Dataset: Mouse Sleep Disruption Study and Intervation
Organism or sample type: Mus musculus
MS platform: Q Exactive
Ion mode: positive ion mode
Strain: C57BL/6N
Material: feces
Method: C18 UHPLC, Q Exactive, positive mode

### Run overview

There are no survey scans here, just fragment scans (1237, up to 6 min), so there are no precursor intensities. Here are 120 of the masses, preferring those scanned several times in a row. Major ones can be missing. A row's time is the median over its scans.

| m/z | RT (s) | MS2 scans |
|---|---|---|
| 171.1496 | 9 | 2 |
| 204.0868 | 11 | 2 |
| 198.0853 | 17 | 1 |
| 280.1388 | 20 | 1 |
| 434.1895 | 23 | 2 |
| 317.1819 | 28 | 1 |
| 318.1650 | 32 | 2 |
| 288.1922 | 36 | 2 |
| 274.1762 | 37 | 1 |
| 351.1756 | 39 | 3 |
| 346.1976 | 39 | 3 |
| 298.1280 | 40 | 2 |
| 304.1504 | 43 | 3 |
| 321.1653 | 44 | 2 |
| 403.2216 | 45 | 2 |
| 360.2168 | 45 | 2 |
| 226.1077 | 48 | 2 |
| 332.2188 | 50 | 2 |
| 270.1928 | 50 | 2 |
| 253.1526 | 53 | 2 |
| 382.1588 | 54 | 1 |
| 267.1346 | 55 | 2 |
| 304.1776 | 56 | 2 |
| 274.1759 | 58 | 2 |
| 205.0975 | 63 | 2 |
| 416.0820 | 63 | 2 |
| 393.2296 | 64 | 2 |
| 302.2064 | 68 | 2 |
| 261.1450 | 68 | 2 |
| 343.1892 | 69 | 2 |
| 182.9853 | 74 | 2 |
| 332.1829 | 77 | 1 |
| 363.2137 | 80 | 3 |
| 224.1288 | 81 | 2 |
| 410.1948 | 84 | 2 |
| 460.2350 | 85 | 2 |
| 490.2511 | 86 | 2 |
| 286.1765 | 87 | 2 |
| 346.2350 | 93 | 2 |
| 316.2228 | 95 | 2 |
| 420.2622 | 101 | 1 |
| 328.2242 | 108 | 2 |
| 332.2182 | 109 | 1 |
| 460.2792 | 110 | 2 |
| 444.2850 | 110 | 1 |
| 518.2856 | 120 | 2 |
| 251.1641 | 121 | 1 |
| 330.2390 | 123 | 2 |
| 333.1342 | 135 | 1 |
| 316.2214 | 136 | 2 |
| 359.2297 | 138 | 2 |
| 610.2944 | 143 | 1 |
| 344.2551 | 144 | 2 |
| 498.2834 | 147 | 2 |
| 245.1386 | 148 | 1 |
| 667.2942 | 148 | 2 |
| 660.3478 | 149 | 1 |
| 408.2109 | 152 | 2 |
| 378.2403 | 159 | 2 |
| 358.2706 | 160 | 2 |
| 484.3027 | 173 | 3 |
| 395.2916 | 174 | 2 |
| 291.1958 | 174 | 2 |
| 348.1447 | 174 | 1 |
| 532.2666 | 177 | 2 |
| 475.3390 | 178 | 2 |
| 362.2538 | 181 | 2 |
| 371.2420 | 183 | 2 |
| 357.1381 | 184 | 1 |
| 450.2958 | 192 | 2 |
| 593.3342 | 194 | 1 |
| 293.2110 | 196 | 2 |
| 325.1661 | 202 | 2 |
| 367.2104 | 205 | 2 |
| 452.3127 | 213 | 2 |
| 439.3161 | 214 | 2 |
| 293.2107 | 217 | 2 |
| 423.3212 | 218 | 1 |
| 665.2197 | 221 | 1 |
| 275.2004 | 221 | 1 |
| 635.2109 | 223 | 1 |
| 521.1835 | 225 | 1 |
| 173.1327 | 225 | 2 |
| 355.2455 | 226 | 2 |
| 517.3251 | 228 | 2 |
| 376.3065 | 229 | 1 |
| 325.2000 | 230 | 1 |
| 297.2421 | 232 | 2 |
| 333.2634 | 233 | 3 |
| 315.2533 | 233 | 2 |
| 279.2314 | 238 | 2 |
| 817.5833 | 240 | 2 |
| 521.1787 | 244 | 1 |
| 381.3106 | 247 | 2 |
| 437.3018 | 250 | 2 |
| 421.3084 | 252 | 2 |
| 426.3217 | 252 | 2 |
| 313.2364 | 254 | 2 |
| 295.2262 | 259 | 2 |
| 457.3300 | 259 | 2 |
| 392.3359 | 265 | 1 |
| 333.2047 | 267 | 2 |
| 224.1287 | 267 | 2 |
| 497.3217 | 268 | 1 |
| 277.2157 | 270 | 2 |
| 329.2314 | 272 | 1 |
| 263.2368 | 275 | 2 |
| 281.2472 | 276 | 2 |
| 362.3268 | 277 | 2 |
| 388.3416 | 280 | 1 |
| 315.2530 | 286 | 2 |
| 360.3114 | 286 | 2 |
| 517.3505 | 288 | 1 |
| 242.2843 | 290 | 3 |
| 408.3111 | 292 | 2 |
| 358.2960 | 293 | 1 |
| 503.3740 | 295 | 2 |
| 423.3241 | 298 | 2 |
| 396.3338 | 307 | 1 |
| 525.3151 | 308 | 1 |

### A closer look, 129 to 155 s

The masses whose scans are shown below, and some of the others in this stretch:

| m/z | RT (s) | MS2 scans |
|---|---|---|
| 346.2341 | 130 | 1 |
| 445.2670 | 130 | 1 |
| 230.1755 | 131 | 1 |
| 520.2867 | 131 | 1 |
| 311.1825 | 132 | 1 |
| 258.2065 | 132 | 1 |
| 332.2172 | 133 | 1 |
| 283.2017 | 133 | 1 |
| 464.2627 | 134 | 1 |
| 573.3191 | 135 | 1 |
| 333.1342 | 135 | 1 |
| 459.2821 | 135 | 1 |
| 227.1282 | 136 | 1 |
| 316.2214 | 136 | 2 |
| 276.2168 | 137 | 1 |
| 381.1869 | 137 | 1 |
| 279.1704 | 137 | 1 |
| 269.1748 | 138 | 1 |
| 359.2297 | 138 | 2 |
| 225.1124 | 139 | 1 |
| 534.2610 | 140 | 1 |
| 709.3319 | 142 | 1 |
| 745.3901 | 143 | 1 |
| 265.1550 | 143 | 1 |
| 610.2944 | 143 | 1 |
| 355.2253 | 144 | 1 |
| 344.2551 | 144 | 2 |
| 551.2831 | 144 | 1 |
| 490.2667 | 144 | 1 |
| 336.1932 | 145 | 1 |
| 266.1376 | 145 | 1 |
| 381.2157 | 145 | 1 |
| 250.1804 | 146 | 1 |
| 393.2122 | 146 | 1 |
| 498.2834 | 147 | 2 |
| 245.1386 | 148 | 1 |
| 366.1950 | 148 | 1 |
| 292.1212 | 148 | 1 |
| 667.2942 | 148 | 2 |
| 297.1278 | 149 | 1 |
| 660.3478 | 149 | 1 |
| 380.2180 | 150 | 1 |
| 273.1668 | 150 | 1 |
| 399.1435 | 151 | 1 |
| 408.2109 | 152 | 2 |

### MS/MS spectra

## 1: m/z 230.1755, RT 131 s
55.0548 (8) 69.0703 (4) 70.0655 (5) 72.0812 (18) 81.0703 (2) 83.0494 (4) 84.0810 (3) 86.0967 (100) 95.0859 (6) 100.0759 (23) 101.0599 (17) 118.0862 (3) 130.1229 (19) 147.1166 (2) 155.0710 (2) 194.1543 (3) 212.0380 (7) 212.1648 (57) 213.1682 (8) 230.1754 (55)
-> The ion is C12H24NO3+.
Assigned peaks: 55.0548 C4H7+; 69.0703 C5H9+; 70.0655 C4H8N+; 72.0812 C4H10N+; 86.0967 C5H12N+; 95.0859 C7H11+; 100.0759 C5H10NO+; 101.0599 C5H9O2+; 130.1229 C7H16NO+; 212.1648 C12H22NO2+ (H2O lost); 230.1754 C12H24NO3+ precursor

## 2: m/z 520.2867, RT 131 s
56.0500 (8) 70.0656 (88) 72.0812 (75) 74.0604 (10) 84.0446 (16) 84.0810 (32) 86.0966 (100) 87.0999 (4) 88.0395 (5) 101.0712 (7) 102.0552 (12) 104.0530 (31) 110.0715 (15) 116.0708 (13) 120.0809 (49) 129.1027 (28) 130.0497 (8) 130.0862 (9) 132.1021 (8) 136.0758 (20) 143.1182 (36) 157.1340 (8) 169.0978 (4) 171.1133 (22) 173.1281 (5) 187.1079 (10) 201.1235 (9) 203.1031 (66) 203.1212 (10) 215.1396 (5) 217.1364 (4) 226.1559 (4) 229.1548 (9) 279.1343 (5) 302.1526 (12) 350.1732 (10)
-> Fragments with one fitting formula: 157.1340 C8H17N2O+, 130.0497 C5H8NO3+, 129.1027 C6H13N2O+, 120.0809 C8H10N+, 116.0708 C5H10NO2+, 102.0552 C4H8NO2+, 101.0712 C4H9N2O+, 86.0966 C5H12N+, 84.0810 C5H10N+, 84.0446 C4H6NO+, 74.0604 C3H8NO+, 72.0812 C4H10N+, 70.0656 C4H8N+, 56.0500 C3H6N+.

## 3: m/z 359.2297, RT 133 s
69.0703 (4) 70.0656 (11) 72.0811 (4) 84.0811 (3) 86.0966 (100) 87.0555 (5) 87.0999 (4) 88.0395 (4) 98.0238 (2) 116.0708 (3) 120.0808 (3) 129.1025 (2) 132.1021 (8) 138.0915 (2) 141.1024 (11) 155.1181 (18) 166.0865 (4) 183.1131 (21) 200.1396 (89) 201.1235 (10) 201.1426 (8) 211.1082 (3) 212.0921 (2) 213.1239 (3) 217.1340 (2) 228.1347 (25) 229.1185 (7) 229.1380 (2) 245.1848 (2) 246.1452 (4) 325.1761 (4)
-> [M+H]+ of C16H30N4O5; a weak lead is Asn-Leu-Ile, CCC(C)C(NC(=O)C(CC(C)C)NC(=O)C(N)CC(N)=O)C(=O)O or something close to it. Class: Polypeptides.
Assigned peaks: 70.0656 C4H8N+; 72.0811 C4H10N+; 86.0966 C5H12N+; 87.0555 C3H7N2O+; 132.1021 C6H14NO2+; 141.1024 C7H13N2O+; 155.1181 C8H15N2O+; 183.1131 C9H15N2O2+; 200.1396 C9H18N3O2+; 201.1235 C9H17N2O3+; 228.1347 C10H18N3O3+; 229.1185 C10H17N2O4+

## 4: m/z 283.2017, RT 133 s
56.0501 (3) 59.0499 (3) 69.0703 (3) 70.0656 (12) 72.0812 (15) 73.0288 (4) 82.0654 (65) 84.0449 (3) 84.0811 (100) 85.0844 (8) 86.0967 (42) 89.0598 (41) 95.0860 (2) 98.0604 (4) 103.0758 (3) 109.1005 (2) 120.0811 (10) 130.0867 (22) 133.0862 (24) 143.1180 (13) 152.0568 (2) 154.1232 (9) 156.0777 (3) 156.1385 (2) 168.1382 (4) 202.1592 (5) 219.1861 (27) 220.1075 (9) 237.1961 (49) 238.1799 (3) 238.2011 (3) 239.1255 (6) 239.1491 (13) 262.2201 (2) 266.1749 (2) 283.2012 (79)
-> The ion is C15H27N2O3+. Class: Carboxylic acids and derivatives. A better scan would help confirm this.
Assigned peaks: 70.0656 C4H8N+; 72.0812 C4H10N+; 82.0654 C5H8N+; 84.0811 C5H10N+; 86.0967 C5H12N+; 98.0604 C5H8NO+; 120.0811 C8H10N+; 130.0867 C6H12NO2+; 143.1180 C7H15N2O+; 154.1232 C9H16NO+; 202.1592 C14H20N+; 219.1861 C14H23N2+ (CH2O2 + H2O lost); 237.1961 C14H25N2O+ (CH2O2 lost); 283.2012 C15H27N2O3+ precursor

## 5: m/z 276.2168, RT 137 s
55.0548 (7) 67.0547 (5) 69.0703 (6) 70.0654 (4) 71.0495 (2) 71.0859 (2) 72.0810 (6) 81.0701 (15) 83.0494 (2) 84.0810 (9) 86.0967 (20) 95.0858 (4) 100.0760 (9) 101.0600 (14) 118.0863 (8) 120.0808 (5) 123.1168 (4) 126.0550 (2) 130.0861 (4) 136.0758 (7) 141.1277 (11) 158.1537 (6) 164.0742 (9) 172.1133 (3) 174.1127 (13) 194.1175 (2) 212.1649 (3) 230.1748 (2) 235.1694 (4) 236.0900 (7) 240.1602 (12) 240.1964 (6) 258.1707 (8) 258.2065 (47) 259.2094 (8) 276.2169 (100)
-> Tentative composition C14H30NO4+.
Assigned peaks: 55.0548 C4H7+; 67.0547 C5H7+; 69.0703 C5H9+; 70.0654 C4H8N+; 71.0495 C4H7O+; 72.0810 C4H10N+; 81.0701 C6H9+; 83.0494 C5H7O+; 84.0810 C5H10N+; 86.0967 C5H12N+; 95.0858 C7H11+; 100.0760 C5H10NO+; 101.0600 C5H9O2+; 118.0863 C5H12NO2+; 120.0808 C8H10N+; 123.1168 C9H15+; 126.0550 C6H8NO2+; 130.0861 C6H12NO2+; 136.0758 C8H10NO+; 141.1277 C9H17O+; 158.1537 C9H20NO+; 174.1127 C8H16NO3+; 212.1649 C12H22NO2+; 230.1748 C12H24NO3+ (C2H6O lost); 240.1964 C14H26NO2+ (2 H2O lost); 258.2065 C14H28NO3+ (H2O lost); 276.2169 C14H30NO4+ precursor

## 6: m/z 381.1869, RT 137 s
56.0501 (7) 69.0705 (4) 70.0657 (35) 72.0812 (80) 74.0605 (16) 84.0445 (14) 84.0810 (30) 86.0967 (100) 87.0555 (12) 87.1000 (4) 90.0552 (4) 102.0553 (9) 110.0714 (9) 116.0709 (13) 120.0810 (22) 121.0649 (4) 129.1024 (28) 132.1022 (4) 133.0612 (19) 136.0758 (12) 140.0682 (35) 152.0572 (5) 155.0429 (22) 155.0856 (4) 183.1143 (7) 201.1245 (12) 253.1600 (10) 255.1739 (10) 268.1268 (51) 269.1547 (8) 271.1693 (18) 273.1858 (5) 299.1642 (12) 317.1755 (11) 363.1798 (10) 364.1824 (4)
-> Losses from the precursor: C6H12O6 to 201.1245. Fragments with one fitting formula: 120.0810 C8H10N+, 116.0709 C5H10NO2+, 102.0553 C4H8NO2+, 87.0555 C3H7N2O+, 86.0967 C5H12N+, 84.0810 C5H10N+, 84.0445 C4H6NO+, 74.0605 C3H8NO+, 72.0812 C4H10N+, 70.0657 C4H8N+, 56.0501 C3H6N+.

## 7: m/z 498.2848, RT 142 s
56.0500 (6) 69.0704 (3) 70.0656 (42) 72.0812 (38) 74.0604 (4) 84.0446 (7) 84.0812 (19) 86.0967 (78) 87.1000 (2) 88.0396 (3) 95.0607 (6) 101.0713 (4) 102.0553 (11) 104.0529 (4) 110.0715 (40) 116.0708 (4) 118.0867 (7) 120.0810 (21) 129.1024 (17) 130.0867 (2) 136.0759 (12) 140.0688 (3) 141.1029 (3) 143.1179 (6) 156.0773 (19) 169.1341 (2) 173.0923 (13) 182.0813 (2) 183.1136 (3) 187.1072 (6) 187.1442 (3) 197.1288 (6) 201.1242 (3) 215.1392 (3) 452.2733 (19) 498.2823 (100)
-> Tentative composition C29H40NO6+. This spectrum alone may not be enough to confirm it.
Assigned peaks: 56.0500 C3H6N+; 69.0704 C5H9+; 70.0656 C4H8N+; 72.0812 C4H10N+; 74.0604 C3H8NO+; 84.0446 C4H6NO+; 84.0812 C5H10N+; 86.0967 C5H12N+; 102.0553 C4H8NO2+; 116.0708 C5H10NO2+; 118.0867 C5H12NO2+; 120.0810 C8H10N+; 136.0759 C8H10NO+; 498.2823 C29H40NO6+ precursor

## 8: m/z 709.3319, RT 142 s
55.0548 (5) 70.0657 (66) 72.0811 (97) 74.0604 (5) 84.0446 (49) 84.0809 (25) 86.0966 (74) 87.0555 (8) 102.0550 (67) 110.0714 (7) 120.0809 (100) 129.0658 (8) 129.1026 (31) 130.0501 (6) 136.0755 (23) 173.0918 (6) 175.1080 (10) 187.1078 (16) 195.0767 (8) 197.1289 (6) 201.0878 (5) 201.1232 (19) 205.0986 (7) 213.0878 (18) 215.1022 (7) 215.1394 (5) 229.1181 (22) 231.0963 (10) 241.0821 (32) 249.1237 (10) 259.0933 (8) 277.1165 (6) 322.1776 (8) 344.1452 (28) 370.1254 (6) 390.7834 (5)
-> Fragments with one fitting formula: 173.0918 C7H13N2O3+, 130.0501 C5H8NO3+, 129.1026 C6H13N2O+, 129.0658 C5H9N2O2+, 120.0809 C8H10N+, 102.0550 C4H8NO2+, 87.0555 C3H7N2O+, 86.0966 C5H12N+, 84.0809 C5H10N+, 84.0446 C4H6NO+, 72.0811 C4H10N+, 70.0657 C4H8N+, 55.0548 C4H7+.

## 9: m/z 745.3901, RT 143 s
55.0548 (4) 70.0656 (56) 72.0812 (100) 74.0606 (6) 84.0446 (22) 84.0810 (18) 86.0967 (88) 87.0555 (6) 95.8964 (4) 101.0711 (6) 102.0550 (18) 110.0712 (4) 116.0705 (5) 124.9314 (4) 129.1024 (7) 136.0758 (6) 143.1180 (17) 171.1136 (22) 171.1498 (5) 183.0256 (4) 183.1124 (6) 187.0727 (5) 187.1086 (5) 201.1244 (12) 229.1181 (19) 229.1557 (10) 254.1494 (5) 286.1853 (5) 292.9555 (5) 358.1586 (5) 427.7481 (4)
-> Fragments with one fitting formula: 171.1498 C9H19N2O+, 102.0550 C4H8NO2+, 101.0711 C4H9N2O+, 87.0555 C3H7N2O+, 86.0967 C5H12N+, 84.0810 C5H10N+, 84.0446 C4H6NO+, 74.0606 C3H8NO+, 72.0812 C4H10N+, 70.0656 C4H8N+.

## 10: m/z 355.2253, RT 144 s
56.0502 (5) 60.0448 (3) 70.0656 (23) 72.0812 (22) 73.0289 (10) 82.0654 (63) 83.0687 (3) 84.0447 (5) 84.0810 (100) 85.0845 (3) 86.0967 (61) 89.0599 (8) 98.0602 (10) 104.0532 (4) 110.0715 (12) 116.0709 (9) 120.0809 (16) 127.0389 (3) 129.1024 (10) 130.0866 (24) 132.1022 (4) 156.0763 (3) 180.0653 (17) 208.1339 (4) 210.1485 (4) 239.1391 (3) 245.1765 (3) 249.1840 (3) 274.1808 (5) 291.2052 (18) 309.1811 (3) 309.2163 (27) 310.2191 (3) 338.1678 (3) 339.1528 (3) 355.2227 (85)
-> Ion C18H31N2O5+, likely [M+H]+ of C18H30N2O5; structure open.
Assigned peaks: 56.0502 C3H6N+; 70.0656 C4H8N+; 72.0812 C4H10N+; 73.0289 C3H5O2+; 82.0654 C5H8N+; 84.0447 C4H6NO+; 84.0810 C5H10N+; 86.0967 C5H12N+; 98.0602 C5H8NO+; 116.0709 C5H10NO2+; 120.0809 C8H10N+; 129.1024 C6H13N2O+; 130.0866 C6H12NO2+; 132.1022 C6H14NO2+; 180.0653 C9H10NO3+; 208.1339 C12H18NO2+; 210.1485 C12H20NO2+; 274.1808 C17H24NO2+; 309.2163 C17H29N2O3+ (CH2O2 lost); 355.2227 C18H31N2O5+ precursor

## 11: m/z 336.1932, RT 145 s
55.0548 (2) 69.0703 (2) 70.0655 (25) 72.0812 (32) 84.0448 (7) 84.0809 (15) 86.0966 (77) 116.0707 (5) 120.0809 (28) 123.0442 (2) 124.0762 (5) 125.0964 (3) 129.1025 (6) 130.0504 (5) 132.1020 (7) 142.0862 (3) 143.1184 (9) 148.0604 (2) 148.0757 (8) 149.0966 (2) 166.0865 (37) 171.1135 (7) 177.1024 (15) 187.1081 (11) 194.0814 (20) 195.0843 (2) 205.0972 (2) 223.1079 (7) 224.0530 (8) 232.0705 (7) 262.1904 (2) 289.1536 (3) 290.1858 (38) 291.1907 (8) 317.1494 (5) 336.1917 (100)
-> Ion C17H26N3O4+, likely [M+H]+ of C17H25N3O4; structure open.
Chance of each structure for C17H25N3O4 [M+H]+: Gly-Leu-Phe, CC(C)CC(NC(=O)CN)C(=O)NC(Cc1ccccc1)C(=O)O 4%; Ile-Gly-Phe, CCC(C)C(N)C(=O)NCC(=O)NC(Cc1ccccc1)C(=O)O 4%; Leu-Gly-Phe, CC(C)CC(N)C(=O)NCC(=O)NC(Cc1ccccc1)C(=O)O 3%; other 89%
Assigned peaks: 70.0655 C4H8N+; 72.0812 C4H10N+; 84.0448 C4H6NO+; 84.0809 C5H10N+; 86.0966 C5H12N+; 116.0707 C5H10NO2+; 120.0809 C8H10N+; 124.0762 C7H10NO+; 129.1025 C6H13N2O+; 130.0504 C5H8NO3+; 132.1020 C6H14NO2+; 143.1184 C7H15N2O+; 148.0757 C9H10NO+; 166.0865 C9H12NO2+; 171.1135 C8H15N2O2+; 177.1024 C10H13N2O+; 187.1081 C8H15N2O3+; 194.0814 C10H12NO3+; 223.1079 C11H15N2O3+; 290.1858 C16H24N3O2+ (CH2O2 lost); 336.1917 C17H26N3O4+ precursor

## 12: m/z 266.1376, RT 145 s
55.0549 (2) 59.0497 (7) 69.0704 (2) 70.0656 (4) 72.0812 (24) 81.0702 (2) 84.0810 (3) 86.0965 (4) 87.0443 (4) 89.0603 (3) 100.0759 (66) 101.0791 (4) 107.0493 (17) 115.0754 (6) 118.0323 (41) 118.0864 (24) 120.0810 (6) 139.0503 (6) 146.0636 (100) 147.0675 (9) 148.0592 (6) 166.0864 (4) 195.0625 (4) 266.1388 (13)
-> The ion is C14H20NO4+.

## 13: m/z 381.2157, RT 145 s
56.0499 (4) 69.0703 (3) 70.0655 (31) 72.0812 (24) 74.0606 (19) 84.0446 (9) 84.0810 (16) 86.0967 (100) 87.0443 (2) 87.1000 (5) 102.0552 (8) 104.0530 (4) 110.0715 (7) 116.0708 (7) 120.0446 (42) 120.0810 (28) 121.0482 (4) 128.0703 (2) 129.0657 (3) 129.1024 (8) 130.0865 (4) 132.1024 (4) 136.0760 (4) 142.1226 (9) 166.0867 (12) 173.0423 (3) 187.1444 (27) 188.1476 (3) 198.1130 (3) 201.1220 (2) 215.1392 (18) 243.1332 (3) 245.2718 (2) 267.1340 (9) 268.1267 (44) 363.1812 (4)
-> Fragments with one fitting formula: 120.0810 C8H10N+, 116.0708 C5H10NO2+, 102.0552 C4H8NO2+, 86.0967 C5H12N+, 84.0810 C5H10N+, 84.0446 C4H6NO+, 74.0606 C3H8NO+, 72.0812 C4H10N+, 70.0655 C4H8N+.

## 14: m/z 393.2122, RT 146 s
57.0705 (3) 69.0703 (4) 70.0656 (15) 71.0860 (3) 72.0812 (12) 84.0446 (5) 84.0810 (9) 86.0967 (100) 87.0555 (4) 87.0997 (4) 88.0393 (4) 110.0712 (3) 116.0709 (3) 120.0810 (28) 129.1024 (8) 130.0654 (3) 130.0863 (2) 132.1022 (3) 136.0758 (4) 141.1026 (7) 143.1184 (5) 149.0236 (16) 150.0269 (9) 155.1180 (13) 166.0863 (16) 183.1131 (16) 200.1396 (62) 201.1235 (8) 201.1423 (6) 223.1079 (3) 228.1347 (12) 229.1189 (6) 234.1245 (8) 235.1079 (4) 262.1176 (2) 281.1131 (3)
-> Ion C19H29N4O5+, likely [M+H]+ of C19H28N4O5; structure open. Class: Polypeptides.
Assigned peaks: 70.0656 C4H8N+; 72.0812 C4H10N+; 84.0446 C4H6NO+; 84.0810 C5H10N+; 86.0967 C5H12N+; 120.0810 C8H10N+; 129.1024 C6H13N2O+; 141.1026 C7H13N2O+; 143.1184 C7H15N2O+; 149.0236 C8H5O3+; 155.1180 C8H15N2O+; 166.0863 C9H12NO2+; 183.1131 C9H15N2O2+; 200.1396 C9H18N3O2+; 201.1235 C9H17N2O3+; 228.1347 C10H18N3O3+; 229.1189 C10H17N2O4+; 234.1245 C12H16N3O2+; 235.1079 C12H15N2O3+

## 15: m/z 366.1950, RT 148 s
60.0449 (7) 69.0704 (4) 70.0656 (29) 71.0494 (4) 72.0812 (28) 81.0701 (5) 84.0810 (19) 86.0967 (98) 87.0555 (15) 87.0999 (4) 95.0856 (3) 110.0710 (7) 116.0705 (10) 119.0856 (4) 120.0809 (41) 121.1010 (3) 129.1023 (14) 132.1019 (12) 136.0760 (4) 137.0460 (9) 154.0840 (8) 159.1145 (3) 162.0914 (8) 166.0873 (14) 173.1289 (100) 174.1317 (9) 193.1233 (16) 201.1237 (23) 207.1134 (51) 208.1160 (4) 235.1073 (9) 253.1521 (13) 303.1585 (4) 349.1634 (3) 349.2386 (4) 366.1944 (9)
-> Fragments with one fitting formula: 166.0873 C9H12NO2+, 120.0809 C8H10N+, 116.0705 C5H10NO2+, 110.0710 C5H8N3+, 87.0555 C3H7N2O+, 86.0967 C5H12N+, 84.0810 C5H10N+, 72.0812 C4H10N+, 70.0656 C4H8N+, 60.0449 C2H6NO+.

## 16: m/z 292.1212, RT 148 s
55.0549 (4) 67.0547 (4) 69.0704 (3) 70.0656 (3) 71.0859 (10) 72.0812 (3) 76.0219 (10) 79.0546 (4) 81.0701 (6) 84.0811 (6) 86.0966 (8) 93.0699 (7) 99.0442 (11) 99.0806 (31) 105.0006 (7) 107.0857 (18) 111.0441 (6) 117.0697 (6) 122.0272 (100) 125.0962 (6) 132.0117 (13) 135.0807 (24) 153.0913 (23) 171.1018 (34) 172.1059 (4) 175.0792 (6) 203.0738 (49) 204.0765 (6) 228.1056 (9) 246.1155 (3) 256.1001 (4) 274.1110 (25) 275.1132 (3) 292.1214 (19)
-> Ion C12H22NO5S+, likely [M+H]+ of C12H21NO5S; structure open. Class: Carboxylic acids and derivatives.
Assigned peaks: 67.0547 C5H7+; 71.0859 C5H11+; 76.0219 C2H6NS+; 79.0546 C6H7+; 81.0701 C6H9+; 84.0811 C5H10N+; 86.0966 C5H12N+; 93.0699 C7H9+; 99.0442 C5H7O2+; 99.0806 C6H11O+; 105.0006 C3H5O2S+; 107.0857 C8H11+; 111.0441 C6H7O2+; 117.0697 C9H9+; 122.0272 C3H8NO2S+; 125.0962 C8H13O+; 132.0117 C4H6NO2S+; 135.0807 C9H11O+; 153.0913 C9H13O2+; 171.1018 C9H15O3+; 175.0792 C8H15O2S+; 203.0738 C9H15O3S+ (C3H7NO2 lost); 228.1056 C11H18NO2S+ (CH2O2 + H2O lost); 274.1110 C12H20NO4S+ (H2O lost); 292.1214 C12H22NO5S+ precursor

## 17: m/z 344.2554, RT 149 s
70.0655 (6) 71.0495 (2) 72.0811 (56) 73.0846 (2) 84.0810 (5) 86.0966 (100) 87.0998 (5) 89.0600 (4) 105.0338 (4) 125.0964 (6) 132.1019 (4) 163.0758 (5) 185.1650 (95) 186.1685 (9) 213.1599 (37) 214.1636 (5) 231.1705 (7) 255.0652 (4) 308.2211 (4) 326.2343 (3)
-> Ion C17H34N3O4+, likely [M+H]+ of C17H33N3O4; structure open. Class: Polypeptides.
Chance of each structure for C17H33N3O4 [M+H]+: Val-Ile-Ile, CCC(C)C(NC(=O)C(NC(=O)C(N)C(C)C)C(C)CC)C(=O)O 6%; Val-Ile-Leu, CCC(C)C(NC(=O)C(N)C(C)C)C(=O)NC(CC(C)C)C(=O)O 4%; Val-Leu-Ile, CCC(C)C(NC(=O)C(CC(C)C)NC(=O)C(N)C(C)C)C(=O)O 3%; other 87%
Assigned peaks: 70.0655 C4H8N+; 72.0811 C4H10N+; 84.0810 C5H10N+; 86.0966 C5H12N+; 125.0964 C8H13O+; 132.1019 C6H14NO2+; 163.0758 C10H11O2+; 185.1650 C10H21N2O+; 213.1599 C11H21N2O2+; 231.1705 C11H23N2O3+

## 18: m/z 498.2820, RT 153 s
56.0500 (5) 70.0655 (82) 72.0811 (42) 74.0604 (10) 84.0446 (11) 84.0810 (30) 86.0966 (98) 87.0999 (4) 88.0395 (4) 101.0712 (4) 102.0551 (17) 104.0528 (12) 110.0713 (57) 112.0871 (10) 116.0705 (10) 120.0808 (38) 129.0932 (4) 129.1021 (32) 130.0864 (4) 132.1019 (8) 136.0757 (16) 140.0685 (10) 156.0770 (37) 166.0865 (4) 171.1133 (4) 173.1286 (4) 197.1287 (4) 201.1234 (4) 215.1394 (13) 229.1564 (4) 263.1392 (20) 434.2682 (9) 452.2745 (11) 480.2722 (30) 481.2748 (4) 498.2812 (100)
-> Losses from the precursor: H2O to 480.2722. Candidate ion formulas, none certain: C24H40N3O8+, score 0.71; C25H44N3O3S2+, score 0.14. The first would be C24H39N3O8 as [M+H]+. If C24H40N3O8+: assigned product ions: 480.2722 C24H38N3O7+, 452.2745 C23H38N3O6+, 434.2682 C23H36N3O5+, 263.1392 C14H19N2O3+, 215.1394 C10H19N2O3+, 201.1234 C9H17N2O3+, 173.1286 C8H17N2O2+, 156.0770 C6H10N3O2+, 136.0757 C8H10NO+, 132.1019 C6H14NO2+, 130.0864 C6H12NO2+, 129.1021 C6H13N2O+, 120.0808 C8H10N+, 116.0705 C5H10NO2+, 112.0871 C5H10N3+, 110.0713 C5H8N3+, 102.0551 C4H8NO2+, 101.0712 C4H9N2O+, 86.0966 C5H12N+, 84.0810 C5H10N+, 84.0446 C4H6NO+, 74.0604 C3H8NO+, 72.0811 C4H10N+, 70.0655 C4H8N+, 56.0500 C3H6N+.

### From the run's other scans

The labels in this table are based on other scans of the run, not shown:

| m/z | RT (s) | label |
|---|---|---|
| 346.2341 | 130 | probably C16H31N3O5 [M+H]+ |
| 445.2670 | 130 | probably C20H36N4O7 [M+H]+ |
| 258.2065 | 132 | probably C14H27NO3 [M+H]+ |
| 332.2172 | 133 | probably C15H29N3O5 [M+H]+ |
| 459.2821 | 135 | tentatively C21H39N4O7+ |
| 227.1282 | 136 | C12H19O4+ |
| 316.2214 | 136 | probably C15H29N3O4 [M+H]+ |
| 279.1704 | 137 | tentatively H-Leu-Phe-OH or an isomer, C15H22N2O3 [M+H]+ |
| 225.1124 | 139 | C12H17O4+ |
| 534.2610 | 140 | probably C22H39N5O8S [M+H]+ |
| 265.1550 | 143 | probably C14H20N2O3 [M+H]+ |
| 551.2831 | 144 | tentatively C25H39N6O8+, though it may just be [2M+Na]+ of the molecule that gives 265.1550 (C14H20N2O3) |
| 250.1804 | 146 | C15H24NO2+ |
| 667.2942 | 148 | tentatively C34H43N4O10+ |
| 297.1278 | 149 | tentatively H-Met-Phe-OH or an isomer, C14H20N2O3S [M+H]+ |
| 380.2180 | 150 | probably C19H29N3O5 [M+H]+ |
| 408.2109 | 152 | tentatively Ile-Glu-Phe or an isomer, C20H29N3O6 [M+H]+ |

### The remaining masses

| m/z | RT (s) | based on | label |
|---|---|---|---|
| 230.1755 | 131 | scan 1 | C12H24NO3+ |
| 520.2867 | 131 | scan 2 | unassigned |
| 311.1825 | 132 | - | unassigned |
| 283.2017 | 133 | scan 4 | probably C15H27N2O3+ |
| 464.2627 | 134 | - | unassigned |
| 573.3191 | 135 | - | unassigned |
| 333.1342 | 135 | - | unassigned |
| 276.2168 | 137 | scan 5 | tentatively C14H30NO4+ |
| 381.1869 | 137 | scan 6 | unassigned |
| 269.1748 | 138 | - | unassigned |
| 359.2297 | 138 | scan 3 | tentatively Asn-Leu-Ile or an isomer, C16H30N4O5 [M+H]+ |
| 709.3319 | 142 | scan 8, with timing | probably [2M+K]+ of the molecule that gives 336.1932 (C17H25N3O4) |
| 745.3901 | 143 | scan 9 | unassigned |
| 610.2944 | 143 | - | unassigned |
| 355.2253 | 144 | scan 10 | probably C18H30N2O5 [M+H]+ |
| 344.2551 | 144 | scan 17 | probably C17H33N3O4 [M+H]+ |
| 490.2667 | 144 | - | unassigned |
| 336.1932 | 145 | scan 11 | probably C17H25N3O4 [M+H]+ |
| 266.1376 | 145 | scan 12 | probably C14H20NO4+ |
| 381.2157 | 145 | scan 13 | unassigned |
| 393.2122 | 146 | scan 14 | probably C19H28N4O5 [M+H]+ |
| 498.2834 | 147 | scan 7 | tentatively C29H40NO6+ |
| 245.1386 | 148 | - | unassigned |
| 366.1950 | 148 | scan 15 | unassigned |
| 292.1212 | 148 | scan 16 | probably C12H21NO5S [M+H]+ |
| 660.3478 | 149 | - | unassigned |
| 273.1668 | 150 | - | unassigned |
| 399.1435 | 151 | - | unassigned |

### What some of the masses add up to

- At 145 s, 2 masses probably come from one molecule, C17H25N3O4: 336.1932 [M+H]+ and 709.3319 [2M+K]+.